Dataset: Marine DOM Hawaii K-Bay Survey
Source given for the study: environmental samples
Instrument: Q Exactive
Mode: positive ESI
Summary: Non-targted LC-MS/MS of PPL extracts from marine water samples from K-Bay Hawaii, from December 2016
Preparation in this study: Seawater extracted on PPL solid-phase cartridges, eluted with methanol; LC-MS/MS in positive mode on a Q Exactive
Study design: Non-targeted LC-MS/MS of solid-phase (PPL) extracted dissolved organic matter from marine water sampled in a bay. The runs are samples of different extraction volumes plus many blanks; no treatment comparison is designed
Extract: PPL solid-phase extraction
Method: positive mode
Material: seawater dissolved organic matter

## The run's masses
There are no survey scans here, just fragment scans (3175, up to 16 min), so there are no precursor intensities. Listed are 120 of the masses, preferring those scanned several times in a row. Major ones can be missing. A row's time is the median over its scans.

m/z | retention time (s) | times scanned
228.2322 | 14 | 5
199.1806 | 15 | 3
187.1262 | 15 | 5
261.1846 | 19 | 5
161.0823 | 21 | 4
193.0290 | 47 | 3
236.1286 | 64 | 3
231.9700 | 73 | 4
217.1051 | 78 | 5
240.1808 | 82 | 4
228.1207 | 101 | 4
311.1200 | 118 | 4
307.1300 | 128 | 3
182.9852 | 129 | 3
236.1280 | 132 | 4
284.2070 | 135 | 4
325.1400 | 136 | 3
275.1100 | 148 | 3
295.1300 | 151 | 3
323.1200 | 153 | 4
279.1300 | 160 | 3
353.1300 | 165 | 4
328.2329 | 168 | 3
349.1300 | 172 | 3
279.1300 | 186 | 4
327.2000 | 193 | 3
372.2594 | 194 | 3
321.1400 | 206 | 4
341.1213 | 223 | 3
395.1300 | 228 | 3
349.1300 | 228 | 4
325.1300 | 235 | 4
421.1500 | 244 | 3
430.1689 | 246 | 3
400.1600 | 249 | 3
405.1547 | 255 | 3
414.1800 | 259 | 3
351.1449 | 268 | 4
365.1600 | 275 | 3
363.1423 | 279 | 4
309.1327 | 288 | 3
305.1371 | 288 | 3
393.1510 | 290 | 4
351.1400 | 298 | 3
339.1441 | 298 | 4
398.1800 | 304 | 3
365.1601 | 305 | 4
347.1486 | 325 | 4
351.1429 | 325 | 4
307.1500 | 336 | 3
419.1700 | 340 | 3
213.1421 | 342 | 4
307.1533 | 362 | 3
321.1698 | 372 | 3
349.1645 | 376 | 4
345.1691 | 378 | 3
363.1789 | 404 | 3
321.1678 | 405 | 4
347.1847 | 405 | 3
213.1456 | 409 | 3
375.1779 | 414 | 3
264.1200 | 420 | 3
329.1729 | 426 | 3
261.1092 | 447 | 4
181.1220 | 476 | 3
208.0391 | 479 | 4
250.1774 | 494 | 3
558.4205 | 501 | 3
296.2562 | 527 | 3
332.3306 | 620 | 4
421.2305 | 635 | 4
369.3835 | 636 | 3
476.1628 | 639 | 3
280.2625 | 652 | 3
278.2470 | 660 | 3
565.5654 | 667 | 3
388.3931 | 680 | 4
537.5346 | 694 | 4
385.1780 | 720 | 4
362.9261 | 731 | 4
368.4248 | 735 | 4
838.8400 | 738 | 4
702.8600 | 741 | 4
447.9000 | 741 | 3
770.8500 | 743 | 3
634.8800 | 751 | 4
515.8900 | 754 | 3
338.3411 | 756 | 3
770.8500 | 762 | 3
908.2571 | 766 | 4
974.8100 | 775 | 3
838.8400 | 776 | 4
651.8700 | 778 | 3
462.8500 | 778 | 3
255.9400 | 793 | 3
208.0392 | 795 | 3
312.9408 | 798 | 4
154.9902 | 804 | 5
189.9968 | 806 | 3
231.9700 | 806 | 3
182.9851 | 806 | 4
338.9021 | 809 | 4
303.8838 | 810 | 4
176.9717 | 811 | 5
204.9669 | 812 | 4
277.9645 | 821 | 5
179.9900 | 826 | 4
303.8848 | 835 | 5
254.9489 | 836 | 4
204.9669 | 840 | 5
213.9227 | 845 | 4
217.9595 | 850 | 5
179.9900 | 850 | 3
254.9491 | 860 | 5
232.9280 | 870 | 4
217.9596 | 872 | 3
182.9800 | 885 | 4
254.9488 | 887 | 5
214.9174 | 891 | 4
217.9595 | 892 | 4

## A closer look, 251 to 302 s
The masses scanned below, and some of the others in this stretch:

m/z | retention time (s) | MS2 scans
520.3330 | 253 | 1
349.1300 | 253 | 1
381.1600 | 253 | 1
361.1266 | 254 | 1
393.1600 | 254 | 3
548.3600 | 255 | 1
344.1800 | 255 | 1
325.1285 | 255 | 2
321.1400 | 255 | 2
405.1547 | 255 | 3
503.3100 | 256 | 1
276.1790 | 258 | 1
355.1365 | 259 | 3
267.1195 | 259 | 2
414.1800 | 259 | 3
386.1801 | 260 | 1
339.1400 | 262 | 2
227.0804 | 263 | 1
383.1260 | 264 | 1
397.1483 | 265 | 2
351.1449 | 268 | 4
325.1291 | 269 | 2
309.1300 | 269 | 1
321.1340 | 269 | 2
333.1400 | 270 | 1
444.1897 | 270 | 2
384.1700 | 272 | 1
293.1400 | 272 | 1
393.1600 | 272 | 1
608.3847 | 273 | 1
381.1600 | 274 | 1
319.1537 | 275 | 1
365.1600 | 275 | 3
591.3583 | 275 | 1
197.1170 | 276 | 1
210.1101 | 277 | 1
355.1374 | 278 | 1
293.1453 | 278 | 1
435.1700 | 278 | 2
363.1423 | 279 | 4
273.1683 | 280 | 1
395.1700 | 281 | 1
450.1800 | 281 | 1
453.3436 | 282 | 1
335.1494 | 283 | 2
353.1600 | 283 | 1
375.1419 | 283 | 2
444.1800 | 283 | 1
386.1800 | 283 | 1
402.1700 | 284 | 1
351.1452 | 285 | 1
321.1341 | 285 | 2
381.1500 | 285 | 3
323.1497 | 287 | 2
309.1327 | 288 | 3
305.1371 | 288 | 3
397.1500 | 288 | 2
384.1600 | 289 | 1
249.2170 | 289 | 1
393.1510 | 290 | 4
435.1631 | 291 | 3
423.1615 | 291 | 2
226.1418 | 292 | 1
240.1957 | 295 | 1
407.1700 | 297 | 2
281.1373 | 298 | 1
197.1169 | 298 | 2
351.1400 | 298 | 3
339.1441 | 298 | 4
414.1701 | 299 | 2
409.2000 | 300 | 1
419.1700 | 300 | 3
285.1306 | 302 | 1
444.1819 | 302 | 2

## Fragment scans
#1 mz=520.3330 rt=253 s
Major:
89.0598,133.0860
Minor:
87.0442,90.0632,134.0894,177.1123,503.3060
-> C22H46O12, seen as [M+NH4]+. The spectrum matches undecaethylene glycol, OCCOCCOCCOCCOCCOCCOCCOCCOCCOCCOCCO (MSI level 2).
Peaks: 87.0442: C4H7O2+; 89.0598: C4H9O2+ (piece *CCOCCO); 133.0860: C6H13O3+ (piece *CCOCCOCCO); 177.1123: C8H17O4+ (piece *CCOCCOCCOCCO); 503.3060: C22H47O12+ (NH3 lost)

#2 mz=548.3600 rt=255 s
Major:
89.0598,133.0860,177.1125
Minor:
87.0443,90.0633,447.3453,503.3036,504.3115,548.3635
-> C24H54NO12+; most likely C24H50O12 as [M+NH4]+. No structure assigned. Likely class: Organooxygen compounds.
Chance of each structure for C24H50O12 [M+NH4]+: CCOCCOCCOCCOCCOCCOCCOCCOCCOCCOCCOCCO (in silico): 13%; not listed: 87%
Peaks: 87.0443: C4H7O2+; 89.0598: C4H9O2+; 133.0860: C6H13O3+; 177.1125: C8H17O4+; 503.3036: C22H47O12+ (C2H7N lost); 548.3635: precursor

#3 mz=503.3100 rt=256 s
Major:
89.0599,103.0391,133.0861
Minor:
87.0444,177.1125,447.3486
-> Elutes with scan 1, and together they fit one molecule, C22H46O12, as [M+NH4]+ there and [M+H]+ here. Going by this scan only: Fragments with one fitting formula: 103.0391 C4H7O3+, 89.0599 C4H9O2+, 87.0444 C4H7O2+. Commonly read as 89.0599 (polyethylene glycol unit), though other structures fit. Formula candidates: C28H43N2O6+, score 0.19. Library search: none.

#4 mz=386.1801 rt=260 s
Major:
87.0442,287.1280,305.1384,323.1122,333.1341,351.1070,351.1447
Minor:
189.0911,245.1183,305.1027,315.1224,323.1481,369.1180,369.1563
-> C18H28NO8+; most likely C18H24O8 as [M+NH4]+. No structure assigned.
Peaks: 87.0442: C4H7O2+; 189.0911: C12H13O2+; 245.1183: C15H17O3+; 287.1280: C17H19O4+; 305.1027: C16H17O6+; 305.1384: C17H21O5+; 315.1224: C18H19O5+; 323.1122: C16H19O7+; 323.1481: C17H23O6+ (CH5NO2 lost); 333.1341: C18H21O6+ (2 H2O + NH3 lost); 351.1447: C18H23O7+ (H2O + NH3 lost); 369.1563: C18H25O8+ (NH3 lost)

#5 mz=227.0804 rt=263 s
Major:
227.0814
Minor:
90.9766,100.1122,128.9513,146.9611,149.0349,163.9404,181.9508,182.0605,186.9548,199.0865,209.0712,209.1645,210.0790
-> Ion formula C13H11N2O2+; adduct and structure open. This scan alone may not settle the call.

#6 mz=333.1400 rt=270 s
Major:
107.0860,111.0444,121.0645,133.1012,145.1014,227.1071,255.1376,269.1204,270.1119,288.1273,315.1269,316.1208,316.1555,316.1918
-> Fragments with one fitting formula: 133.1012 C10H13+, 111.0444 C6H7O2+, 107.0860 C8H11+. No formula scored well. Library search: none.

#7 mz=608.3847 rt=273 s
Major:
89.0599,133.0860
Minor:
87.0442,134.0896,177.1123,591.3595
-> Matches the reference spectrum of HO-PEG13-OH. Formula C26H54O14, ion [M+NH4]+, structure C(COCCOCCO)OCCOCCOCCOCCOCCOCCOCCOCCOCCOCCO.
Peaks: 87.0442: C4H7O2+; 89.0599: C4H9O2+ (piece *CCOCCO); 133.0860: C6H13O3+ (piece *CCOCCOCCO); 177.1123: C8H17O4+ (piece *CCOCCOCCOCCO)

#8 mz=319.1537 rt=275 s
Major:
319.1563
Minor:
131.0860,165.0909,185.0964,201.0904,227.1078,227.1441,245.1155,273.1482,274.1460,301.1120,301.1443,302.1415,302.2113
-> Ion formula C18H23O5+; adduct and structure open.
Peaks: 131.0860: C10H11+; 165.0909: C10H13O2+; 185.0964: C13H13O+; 201.0904: C13H13O2+; 227.1078: C15H15O2+ (C3H8O3 lost); 227.1441: C16H19O+ (C2H4O4 lost); 273.1482: C17H21O3+ (CH2O2 lost); 301.1443: C18H21O4+ (H2O lost); 319.1563: precursor

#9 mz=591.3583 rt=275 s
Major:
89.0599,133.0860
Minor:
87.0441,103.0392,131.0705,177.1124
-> Elutes with scan 7, and together they fit one molecule, C26H54O14, as [M+NH4]+ there and [M+H]+ here. C26H54O14, [M+H]+: HO-PEG13-OH or an isomer (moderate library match). OCCOCCOCCOCCOCCOCCOCCOCCOCCOCCOCCOCCOCCO.
Peaks: 87.0441: C4H7O2+; 89.0599: C4H9O2+; 131.0705: C6H11O3+; 133.0860: C6H13O3+; 177.1124: C8H17O4+

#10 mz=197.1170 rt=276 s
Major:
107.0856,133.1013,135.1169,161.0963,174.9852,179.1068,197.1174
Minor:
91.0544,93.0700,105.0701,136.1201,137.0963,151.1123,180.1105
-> Likely Loliolide, CC1(C)CC(O)CC2(C)OC(=O)C=C12 (C11H16O3, [M+H]+). Likely class: Benzofurans.
Chance of each structure for C11H16O3 [M+H]+: Loliolide, CC1(C)CC(O)CC2(C)OC(=O)C=C12: 83%; not listed: 17%
Peaks: 91.0544: C7H7+; 93.0700: C7H9+; 105.0701: C8H9+ (C3H8O3 lost); 107.0856: C8H11+ (C3H6O3 lost); 133.1013: C10H13+ (CH2O2 + H2O lost); 135.1169: C10H15+ (CH2O3 lost); 137.0963: C9H13O+ (C2H4O2 lost); 151.1123: C10H15O+ (CH2O2 lost); 161.0963: C11H13O+ (2 H2O lost); 179.1068: C11H15O2+ (H2O lost); 197.1174: precursor

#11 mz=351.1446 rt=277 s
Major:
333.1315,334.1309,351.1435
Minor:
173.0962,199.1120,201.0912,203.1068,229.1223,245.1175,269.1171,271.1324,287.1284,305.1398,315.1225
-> Reads as calcium adduct ion (CaC15H25N3O4+).

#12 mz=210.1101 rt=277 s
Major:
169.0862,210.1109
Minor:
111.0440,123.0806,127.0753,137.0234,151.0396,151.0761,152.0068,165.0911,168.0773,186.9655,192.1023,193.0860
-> Ion formula C9H17NNaO3+; adduct and structure open. This ion alone may not settle the call.

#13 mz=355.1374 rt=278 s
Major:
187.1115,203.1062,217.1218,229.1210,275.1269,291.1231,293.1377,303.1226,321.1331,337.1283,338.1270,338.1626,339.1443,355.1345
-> Reads as calcium adduct ion (CaC14H28O6Na+).

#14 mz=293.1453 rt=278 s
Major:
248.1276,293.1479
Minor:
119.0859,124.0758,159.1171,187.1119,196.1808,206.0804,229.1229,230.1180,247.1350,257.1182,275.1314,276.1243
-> No formula scored well. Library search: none.

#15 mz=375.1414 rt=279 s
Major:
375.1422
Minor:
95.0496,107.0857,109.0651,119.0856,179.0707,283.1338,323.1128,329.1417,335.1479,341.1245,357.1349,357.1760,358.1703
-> Ion formula probably C20H23O7+. This scan alone may not settle the call.
Peaks: 95.0496: C6H7O+; 107.0857: C8H11+; 109.0651: C7H9O+; 119.0856: C9H11+; 179.0707: C10H11O3+; 283.1338: C18H19O3+ (C2H4O4 lost); 323.1128: C16H19O7+ (C4H4 lost); 357.1349: C20H21O6+ (H2O lost); 375.1422: precursor

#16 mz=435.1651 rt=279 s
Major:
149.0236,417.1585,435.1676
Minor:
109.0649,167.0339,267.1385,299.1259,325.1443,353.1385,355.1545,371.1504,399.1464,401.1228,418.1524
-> Ion formula probably C22H27O9+. This scan alone may not settle the call.
Peaks: 109.0649: C7H9O+; 149.0236: C8H5O3+; 167.0339: C8H7O4+; 267.1385: C18H19O2+; 325.1443: C20H21O4+; 353.1385: C21H21O5+; 355.1545: C21H23O5+ (CH4O4 lost); 371.1504: C21H23O6+ (CH2O2 + H2O lost); 399.1464: C22H23O7+ (2 H2O lost); 401.1228: C21H21O8+; 435.1676: precursor

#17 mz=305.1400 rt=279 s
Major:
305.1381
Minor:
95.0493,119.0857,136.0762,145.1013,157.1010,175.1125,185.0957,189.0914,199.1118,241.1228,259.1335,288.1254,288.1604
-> Ion formula probably C17H21O5+.
Peaks: 95.0493: C6H7O+; 119.0857: C9H11+; 145.1013: C11H13+; 157.1010: C12H13+; 175.1125: C12H15O+; 185.0957: C13H13O+; 189.0914: C12H13O2+; 199.1118: C14H15O+; 241.1228: C16H17O2+ (CH2O2 + H2O lost); 259.1335: C16H19O3+ (CH2O2 lost); 305.1381: precursor

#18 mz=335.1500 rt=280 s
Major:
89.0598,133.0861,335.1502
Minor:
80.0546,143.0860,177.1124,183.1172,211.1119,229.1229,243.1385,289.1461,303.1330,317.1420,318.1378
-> C18H23O6+; most likely C18H22O6 as [M+H]+. No structure assigned. This scan alone may not settle the call.
Peaks: 89.0598: C4H9O2+; 133.0861: C6H13O3+; 143.0860: C11H11+; 177.1124: C8H17O4+; 183.1172: C14H15+; 211.1119: C15H15O+; 229.1229: C15H17O2+; 243.1385: C16H19O2+ (C2H4O4 lost); 335.1502: precursor

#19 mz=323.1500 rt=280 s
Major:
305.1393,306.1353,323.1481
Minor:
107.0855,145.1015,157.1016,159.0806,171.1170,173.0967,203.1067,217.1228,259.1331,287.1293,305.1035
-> Reads as calcium adduct ion (CaC14H28O4Na+).

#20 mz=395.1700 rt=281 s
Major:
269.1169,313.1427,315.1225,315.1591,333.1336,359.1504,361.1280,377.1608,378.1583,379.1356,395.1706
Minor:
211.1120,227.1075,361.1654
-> Ion formula C20H27O8+; adduct and structure open.
Peaks: 211.1120: C15H15O+; 227.1075: C15H15O2+; 269.1169: C17H17O3+; 313.1427: C19H21O4+; 315.1225: C18H19O5+; 315.1591: C19H23O4+ (CH4O4 lost); 333.1336: C18H21O6+ (C2H6O2 lost); 359.1504: C20H23O6+ (2 H2O lost); 361.1280: C19H21O7+; 377.1608: C20H25O7+ (H2O lost); 395.1706: precursor

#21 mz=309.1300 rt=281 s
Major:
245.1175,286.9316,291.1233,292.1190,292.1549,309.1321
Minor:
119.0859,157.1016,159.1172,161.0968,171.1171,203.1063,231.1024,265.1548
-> Fragments with one fitting formula: 171.1171 C13H15+, 159.1172 C12H15+, 157.1016 C12H13+, 119.0859 C9H11+. No formula scored well. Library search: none.

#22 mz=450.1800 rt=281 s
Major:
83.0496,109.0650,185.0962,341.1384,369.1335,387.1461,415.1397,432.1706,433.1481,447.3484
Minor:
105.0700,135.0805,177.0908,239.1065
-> Mass differences fit H2O to 432.1706. Fragments with one fitting formula: 105.0700 C8H9+, 83.0496 C5H7O+. No formula scored well. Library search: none.

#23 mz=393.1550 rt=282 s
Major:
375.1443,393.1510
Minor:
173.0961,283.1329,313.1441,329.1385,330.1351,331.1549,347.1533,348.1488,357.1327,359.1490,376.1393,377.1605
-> Likely metal adduct ion.

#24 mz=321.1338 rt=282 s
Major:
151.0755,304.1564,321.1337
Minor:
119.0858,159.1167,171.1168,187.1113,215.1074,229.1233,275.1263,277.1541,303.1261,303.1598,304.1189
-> C17H21O6+; most likely C17H20O6 as [M+H]+. No structure assigned.
Chance of each structure for C17H20O6 [M+H]+: PR toxin, CC(=O)OC1C2OC2C2=CC(=O)C3(CC2(C)C1C)OC3(C)C=O: 26%; not listed: 74%
Peaks: 119.0858: C9H11+; 151.0755: C9H11O2+; 159.1167: C12H15+; 171.1168: C13H15+; 187.1113: C13H15O+; 215.1074: C14H15O2+; 229.1233: C15H17O2+ (C2H4O4 lost); 275.1263: C16H19O4+ (CH2O2 lost); 321.1337: precursor

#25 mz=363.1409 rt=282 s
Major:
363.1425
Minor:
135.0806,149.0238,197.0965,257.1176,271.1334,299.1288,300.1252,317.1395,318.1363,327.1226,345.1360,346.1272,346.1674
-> C19H23O7+; most likely C19H22O7 as [M+H]+. No structure assigned. This scan alone may not settle the call.
Chance of each structure for C19H22O7 [M+H]+: Nagilactone C, CC(C)c1oc(=O)cc2c1C(O)C1OC(=O)C3(C)C(O)C4OC4C2(C)C13: 25%; Diosbulbin C, CC12CC(c3ccoc3)OC13CC(OC3=O)C1C(C(=O)O)CC(O)CC12: 8%; CC(CO)C1OC(=O)C=C2C3(C)CC4OC4C4(C)C(=O)OC(C34)C3OC213: 5%; C=C(C)C1CC2OC(=O)C34OC5OC(=O)CC51C23C(O)C1OCC(C)C14: 3%; not listed: 59%
Peaks: 135.0806: C9H11O+; 149.0238: C8H5O3+; 197.0965: C14H13O+; 257.1176: C16H17O3+; 271.1334: C17H19O3+ (C2H4O4 lost); 299.1288: C18H19O4+ (CH2O2 + H2O lost); 317.1395: C18H21O5+ (CH2O2 lost); 327.1226: C19H19O5+ (2 H2O lost); 363.1425: precursor

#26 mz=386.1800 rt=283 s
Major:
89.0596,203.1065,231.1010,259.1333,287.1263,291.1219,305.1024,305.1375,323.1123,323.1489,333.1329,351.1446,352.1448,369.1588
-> C18H28NO8+; most likely C18H24O8 as [M+NH4]+. No structure assigned.
Peaks: 89.0596: C4H9O2+; 203.1065: C13H15O2+; 259.1333: C16H19O3+; 287.1263: C17H19O4+; 291.1219: C16H19O5+; 305.1024: C16H17O6+; 305.1375: C17H21O5+; 323.1123: C16H19O7+; 323.1489: C17H23O6+ (CH5NO2 lost); 333.1329: C18H21O6+ (2 H2O + NH3 lost); 351.1446: C18H23O7+ (H2O + NH3 lost)

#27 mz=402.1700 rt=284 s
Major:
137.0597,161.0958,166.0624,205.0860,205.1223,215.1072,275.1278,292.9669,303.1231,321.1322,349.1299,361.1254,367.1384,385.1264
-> No formula scored well. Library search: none.

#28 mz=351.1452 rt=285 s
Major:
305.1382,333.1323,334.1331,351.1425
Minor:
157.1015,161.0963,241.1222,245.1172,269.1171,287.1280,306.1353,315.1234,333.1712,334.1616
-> Appears at about the same time as scan 26, and together they fit one molecule, C18H24O8, as [M+NH4]+ there and [M+H-H2O]+ here. The ion is then C18H23O7+.
Chance of each structure for C18H22O7 [M+H]+: CCc1oc(=O)cc2c1CC1OC(=O)C3(C)C(O)C(O)C(O)C2(C)C13: 12%; CC(O)C1OC(=O)C=C2C3(C)C(O)CCC4(C)C(=O)OC(C43)C3OC213: 5%; not listed: 83%
Peaks: 157.1015: C12H13+; 161.0963: C11H13O+; 241.1222: C16H17O2+; 245.1172: C15H17O3+; 269.1171: C17H17O3+; 287.1280: C17H19O4+ (CH2O2 + H2O lost); 305.1382: C17H21O5+ (CH2O2 lost); 315.1234: C18H19O5+ (2 H2O lost); 333.1323: C18H21O6+ (H2O lost); 351.1425: precursor

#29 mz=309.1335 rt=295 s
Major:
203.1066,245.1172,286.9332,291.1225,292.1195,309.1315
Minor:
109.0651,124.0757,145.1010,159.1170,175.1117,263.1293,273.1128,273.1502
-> C16H21O6+; most likely C16H20O6 as [M+H]+. No structure assigned.
Peaks: 109.0651: C7H9O+; 145.1010: C11H13+; 159.1170: C12H15+; 175.1117: C12H15O+; 203.1066: C13H15O2+; 245.1172: C15H17O3+ (CH2O2 + H2O lost); 263.1293: C15H19O4+ (CH2O2 lost); 273.1128: C16H17O4+ (2 H2O lost); 291.1225: C16H19O5+ (H2O lost); 309.1315: precursor

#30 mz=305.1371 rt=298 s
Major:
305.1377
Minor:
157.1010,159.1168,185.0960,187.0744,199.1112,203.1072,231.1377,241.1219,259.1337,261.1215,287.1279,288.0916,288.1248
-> Ion formula C17H21O5+; adduct and structure open.
Peaks: 157.1010: C12H13+; 159.1168: C12H15+; 185.0960: C13H13O+; 187.0744: C12H11O2+; 199.1112: C14H15O+; 203.1072: C13H15O2+; 231.1377: C15H19O2+ (C2H2O3 lost); 241.1219: C16H17O2+ (CH2O2 + H2O lost); 259.1337: C16H19O3+ (CH2O2 lost); 287.1279: C17H19O4+ (H2O lost); 305.1377: precursor

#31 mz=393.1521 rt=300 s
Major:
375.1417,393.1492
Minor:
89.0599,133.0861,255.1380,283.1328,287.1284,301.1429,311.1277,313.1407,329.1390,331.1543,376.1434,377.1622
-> Mass differences fit H2O to 375.1417. Formula candidates: C20H25O8+, score 0.66. If right, neutral C20H24O8, [M+H]+. Under C20H25O8+: peaks explained: 375.1417 C20H23O7+, 331.1543 C19H23O5+, 329.1390 C19H21O5+, 311.1277 C19H19O4+, 301.1429 C18H21O4+, 287.1284 C17H19O4+, 283.1328 C18H19O3+, 255.1380 C17H19O2+, 133.0861 C6H13O3+, 89.0599 C4H9O2+. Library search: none.

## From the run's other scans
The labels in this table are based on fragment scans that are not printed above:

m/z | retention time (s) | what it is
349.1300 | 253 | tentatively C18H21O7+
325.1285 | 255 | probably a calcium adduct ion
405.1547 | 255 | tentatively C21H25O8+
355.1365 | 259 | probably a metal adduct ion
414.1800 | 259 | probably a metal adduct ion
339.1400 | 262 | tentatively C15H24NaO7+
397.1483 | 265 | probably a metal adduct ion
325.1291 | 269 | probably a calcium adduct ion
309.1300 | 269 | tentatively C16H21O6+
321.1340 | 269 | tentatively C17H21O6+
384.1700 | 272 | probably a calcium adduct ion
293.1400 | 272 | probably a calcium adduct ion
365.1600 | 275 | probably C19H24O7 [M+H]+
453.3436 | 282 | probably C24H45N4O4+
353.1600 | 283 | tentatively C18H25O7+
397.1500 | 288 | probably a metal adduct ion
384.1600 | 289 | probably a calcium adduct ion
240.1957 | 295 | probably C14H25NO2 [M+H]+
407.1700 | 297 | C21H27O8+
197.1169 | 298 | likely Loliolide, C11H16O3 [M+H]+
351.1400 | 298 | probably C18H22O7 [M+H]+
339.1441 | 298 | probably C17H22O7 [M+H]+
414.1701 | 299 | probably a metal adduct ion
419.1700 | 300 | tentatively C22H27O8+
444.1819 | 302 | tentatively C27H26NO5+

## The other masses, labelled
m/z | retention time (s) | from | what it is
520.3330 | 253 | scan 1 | putatively undecaethylene glycol, C22H46O12 [M+NH4]+, usually a lab contaminant
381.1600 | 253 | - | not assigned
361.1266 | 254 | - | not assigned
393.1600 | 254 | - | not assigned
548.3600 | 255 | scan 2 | probably C24H50O12 [M+NH4]+
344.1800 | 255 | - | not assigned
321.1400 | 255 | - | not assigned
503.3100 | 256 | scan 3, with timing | probably [M+H]+ of the molecule that gives 520.3330 (putatively undecaethylene glycol), usually a lab contaminant
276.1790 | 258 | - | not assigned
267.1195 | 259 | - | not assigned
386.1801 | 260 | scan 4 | probably C18H24O8 [M+NH4]+
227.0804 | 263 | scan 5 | probably C13H11N2O2+
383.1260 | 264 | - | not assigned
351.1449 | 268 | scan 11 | probably a calcium adduct ion
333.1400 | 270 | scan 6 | not assigned
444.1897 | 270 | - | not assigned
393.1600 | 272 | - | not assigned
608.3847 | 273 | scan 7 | putatively HO-PEG13-OH, C26H54O14 [M+NH4]+, usually a lab contaminant
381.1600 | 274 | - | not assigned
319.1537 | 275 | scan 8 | C18H23O5+
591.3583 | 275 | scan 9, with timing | probably [M+H]+ of the molecule that gives 608.3847 (putatively HO-PEG13-OH), usually a lab contaminant
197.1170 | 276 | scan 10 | likely Loliolide, C11H16O3 [M+H]+
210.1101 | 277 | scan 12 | probably C9H17NNaO3+
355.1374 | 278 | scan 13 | probably a calcium adduct ion
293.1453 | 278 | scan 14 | not assigned
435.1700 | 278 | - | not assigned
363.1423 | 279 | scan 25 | probably C19H22O7 [M+H]+
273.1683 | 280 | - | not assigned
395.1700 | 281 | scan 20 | C20H27O8+
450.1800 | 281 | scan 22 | not assigned
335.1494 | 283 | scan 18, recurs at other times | probably C18H22O6 [M+H]+ (perhaps background, or a peak's tail)
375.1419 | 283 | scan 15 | tentatively C20H23O7+
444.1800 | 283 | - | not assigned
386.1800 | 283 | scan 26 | probably C18H24O8 [M+NH4]+
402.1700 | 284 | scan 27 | not assigned
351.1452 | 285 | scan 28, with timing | probably [M+H-H2O]+ of the molecule that gives 386.1800 (C18H24O8)
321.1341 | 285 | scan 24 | probably C17H20O6 [M+H]+
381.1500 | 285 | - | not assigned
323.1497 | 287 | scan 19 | probably a calcium adduct ion
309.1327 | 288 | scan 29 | probably C16H20O6 [M+H]+
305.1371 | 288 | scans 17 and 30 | tentatively C17H21O5+
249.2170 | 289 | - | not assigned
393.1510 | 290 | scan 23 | probably a metal adduct ion
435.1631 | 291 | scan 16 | tentatively C22H27O9+
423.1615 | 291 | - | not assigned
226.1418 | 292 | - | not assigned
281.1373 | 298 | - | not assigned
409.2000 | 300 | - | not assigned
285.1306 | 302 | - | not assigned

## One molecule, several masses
- At 253 s, 2 masses probably come from one molecule, putatively undecaethylene glycol (C22H46O12), usually a lab contaminant: 520.3330 [M+NH4]+ and 503.3100 [M+H]+.
- At 273 s, 2 masses probably come from one molecule, putatively HO-PEG13-OH (C26H54O14), usually a lab contaminant: 608.3847 [M+NH4]+ and 591.3583 [M+H]+.
- At 283 s, 2 masses probably come from one molecule, C18H24O8: 386.1800 [M+NH4]+ and 351.1452 [M+H-H2O]+.